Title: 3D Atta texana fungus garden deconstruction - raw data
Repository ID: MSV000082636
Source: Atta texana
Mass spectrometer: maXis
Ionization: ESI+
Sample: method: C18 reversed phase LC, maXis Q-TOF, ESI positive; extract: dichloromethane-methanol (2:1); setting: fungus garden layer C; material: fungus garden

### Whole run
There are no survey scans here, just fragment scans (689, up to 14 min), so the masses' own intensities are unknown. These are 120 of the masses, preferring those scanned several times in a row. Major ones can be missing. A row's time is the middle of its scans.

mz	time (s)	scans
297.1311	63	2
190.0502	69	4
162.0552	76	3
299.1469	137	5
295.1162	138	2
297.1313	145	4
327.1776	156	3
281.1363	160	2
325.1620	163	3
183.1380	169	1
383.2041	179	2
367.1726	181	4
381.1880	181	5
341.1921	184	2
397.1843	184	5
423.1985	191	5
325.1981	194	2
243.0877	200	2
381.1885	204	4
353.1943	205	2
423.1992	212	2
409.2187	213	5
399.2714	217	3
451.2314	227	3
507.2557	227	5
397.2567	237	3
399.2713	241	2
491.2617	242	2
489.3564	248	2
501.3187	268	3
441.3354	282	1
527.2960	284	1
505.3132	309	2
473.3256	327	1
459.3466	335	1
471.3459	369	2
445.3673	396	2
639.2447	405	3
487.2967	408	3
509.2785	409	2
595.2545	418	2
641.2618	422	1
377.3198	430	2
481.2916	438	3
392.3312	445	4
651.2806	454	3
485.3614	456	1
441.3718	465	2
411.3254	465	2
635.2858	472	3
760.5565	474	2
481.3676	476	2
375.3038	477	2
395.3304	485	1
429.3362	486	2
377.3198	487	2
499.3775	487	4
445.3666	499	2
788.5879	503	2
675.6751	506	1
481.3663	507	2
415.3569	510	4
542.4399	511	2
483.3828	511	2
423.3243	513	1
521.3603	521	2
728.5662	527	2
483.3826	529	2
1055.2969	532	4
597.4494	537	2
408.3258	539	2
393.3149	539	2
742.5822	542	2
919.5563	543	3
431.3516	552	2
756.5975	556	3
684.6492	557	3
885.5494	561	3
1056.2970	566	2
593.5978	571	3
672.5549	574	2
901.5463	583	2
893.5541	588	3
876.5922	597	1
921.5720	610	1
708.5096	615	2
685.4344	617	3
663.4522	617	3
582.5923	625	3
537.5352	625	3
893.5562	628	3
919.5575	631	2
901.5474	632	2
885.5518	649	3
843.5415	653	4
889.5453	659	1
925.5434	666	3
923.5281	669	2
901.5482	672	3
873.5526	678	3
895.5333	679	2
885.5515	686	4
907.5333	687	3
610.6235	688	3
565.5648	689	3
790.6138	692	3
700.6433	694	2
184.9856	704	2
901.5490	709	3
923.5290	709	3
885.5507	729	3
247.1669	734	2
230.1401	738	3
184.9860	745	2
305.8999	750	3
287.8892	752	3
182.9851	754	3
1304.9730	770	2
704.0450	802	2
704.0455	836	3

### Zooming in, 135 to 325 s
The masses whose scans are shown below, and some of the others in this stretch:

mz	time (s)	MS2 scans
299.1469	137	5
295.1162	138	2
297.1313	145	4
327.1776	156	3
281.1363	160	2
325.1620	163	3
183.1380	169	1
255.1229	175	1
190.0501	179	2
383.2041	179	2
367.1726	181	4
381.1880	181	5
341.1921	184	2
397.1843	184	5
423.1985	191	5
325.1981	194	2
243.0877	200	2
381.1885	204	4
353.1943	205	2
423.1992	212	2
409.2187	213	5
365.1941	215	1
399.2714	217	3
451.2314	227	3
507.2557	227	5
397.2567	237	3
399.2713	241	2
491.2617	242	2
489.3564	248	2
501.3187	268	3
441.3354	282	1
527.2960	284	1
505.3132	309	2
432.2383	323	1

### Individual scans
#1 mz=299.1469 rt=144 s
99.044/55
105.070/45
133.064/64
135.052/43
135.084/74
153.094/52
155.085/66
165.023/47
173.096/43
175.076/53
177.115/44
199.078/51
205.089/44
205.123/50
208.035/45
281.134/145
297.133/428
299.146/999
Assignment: Best ion formula, uncertain: C13H24NaO6+. This scan alone may not settle the call.

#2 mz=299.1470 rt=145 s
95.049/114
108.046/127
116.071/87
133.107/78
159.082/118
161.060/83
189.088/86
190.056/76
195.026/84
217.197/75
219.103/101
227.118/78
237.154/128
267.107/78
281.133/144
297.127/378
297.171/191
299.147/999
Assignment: Best ion formula, uncertain: C13H24NaO6+. This scan alone may not settle the call.

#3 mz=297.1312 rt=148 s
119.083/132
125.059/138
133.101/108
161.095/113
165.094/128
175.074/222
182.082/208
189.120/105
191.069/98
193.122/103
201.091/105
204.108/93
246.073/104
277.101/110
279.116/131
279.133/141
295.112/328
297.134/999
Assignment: Small ions: 133.101 C10H13+.

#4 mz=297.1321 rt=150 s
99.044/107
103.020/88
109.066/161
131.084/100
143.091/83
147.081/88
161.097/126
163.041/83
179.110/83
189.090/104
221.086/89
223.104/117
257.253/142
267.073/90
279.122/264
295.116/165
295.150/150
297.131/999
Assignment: Precursor loses H2O to 279.122.

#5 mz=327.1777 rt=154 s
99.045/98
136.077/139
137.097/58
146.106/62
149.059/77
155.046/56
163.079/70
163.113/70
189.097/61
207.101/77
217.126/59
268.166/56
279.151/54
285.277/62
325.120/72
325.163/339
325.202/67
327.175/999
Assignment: Small ions: 137.097 C9H13O+.

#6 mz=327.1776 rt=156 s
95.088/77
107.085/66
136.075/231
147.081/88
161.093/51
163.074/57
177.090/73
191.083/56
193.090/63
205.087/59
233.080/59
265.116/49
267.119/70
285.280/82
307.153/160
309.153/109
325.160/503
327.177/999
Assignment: Small ions: 107.085 C8H11+.

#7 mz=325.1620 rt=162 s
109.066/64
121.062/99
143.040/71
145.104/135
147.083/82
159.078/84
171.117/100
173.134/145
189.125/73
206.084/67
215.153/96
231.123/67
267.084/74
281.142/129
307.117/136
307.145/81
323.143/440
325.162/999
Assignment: Best ion formula, uncertain: C15H26NaO6+. This scan alone may not settle the call.

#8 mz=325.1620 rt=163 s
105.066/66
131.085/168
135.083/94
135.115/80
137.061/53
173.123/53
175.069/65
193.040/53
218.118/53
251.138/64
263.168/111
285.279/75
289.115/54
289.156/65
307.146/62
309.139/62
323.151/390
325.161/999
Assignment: Best ion formula, uncertain: C15H26NaO6+. This scan alone may not settle the call.

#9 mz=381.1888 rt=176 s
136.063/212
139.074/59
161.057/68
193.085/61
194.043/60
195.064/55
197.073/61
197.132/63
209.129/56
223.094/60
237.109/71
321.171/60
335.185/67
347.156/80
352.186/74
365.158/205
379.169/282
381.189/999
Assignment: Best ion formula, uncertain: C18H30NaO7+. This scan alone may not settle the call.

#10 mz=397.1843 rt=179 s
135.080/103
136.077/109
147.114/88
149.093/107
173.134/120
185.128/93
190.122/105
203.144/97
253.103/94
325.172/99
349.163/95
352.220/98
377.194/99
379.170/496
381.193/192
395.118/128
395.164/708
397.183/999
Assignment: Best ion formula, uncertain: C18H30NaO8+. This scan alone may not settle the call.

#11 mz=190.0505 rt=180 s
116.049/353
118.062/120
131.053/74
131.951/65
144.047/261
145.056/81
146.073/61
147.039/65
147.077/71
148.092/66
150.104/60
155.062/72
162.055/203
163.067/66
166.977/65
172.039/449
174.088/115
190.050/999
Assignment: Ion C10H8NO3+, likely [M+H]+ of C10H7NO3; structure open.

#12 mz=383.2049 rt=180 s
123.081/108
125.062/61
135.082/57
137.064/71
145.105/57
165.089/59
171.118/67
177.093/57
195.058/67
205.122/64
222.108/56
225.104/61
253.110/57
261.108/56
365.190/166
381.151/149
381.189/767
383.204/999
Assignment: Small ions: 171.118 C13H15+, 123.081 C8H11O+.

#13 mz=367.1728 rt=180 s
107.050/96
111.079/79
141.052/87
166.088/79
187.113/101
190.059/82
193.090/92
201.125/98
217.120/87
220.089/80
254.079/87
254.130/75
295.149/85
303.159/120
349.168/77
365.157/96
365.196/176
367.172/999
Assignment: Best ion formula, uncertain: C17H28NaO7+. This scan alone may not settle the call.

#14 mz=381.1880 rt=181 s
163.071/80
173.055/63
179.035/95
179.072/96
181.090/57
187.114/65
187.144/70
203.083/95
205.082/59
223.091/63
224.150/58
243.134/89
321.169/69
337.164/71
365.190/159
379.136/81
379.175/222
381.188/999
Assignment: Best ion formula, uncertain: C18H30NaO7+. This scan alone may not settle the call.

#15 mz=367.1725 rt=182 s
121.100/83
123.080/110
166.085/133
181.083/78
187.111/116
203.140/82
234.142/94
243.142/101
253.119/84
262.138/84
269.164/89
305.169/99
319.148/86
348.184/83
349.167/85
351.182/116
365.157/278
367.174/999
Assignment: Best ion formula, uncertain: C17H28NaO7+. This scan alone may not settle the call.

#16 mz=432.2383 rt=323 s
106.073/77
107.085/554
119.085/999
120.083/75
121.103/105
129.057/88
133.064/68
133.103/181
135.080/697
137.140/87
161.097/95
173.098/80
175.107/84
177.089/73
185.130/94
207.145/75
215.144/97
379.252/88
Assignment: Ion formula C24H34NO6+; adduct and structure open. (p = 0.91).
Fragment ions: 135.080: C9H11O+; 133.064: C9H9O+; 119.085: C9H11+; 107.085: C8H11+

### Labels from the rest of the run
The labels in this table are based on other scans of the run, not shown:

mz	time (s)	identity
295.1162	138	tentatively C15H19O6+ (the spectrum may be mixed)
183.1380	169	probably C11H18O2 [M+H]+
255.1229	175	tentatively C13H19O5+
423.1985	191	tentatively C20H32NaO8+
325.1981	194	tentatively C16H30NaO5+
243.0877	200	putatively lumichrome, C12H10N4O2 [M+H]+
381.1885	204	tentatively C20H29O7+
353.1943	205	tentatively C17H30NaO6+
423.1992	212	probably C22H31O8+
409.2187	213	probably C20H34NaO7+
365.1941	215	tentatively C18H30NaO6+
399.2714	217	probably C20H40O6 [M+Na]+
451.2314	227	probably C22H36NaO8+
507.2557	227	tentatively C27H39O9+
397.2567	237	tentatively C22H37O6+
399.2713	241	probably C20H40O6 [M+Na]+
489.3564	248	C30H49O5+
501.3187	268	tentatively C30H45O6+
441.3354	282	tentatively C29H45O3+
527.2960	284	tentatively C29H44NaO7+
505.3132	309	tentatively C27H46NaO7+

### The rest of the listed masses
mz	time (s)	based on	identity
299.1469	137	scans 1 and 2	tentatively C13H24NaO6+
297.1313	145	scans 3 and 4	no label
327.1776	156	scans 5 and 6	no label
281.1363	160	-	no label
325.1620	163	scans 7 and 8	tentatively C15H26NaO6+
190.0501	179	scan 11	probably C10H7NO3 [M+H]+
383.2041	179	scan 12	no label
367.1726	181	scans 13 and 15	tentatively C17H28NaO7+
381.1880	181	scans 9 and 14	tentatively C18H30NaO7+
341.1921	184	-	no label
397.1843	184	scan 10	tentatively C18H30NaO8+
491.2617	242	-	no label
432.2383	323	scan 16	C24H34NO6+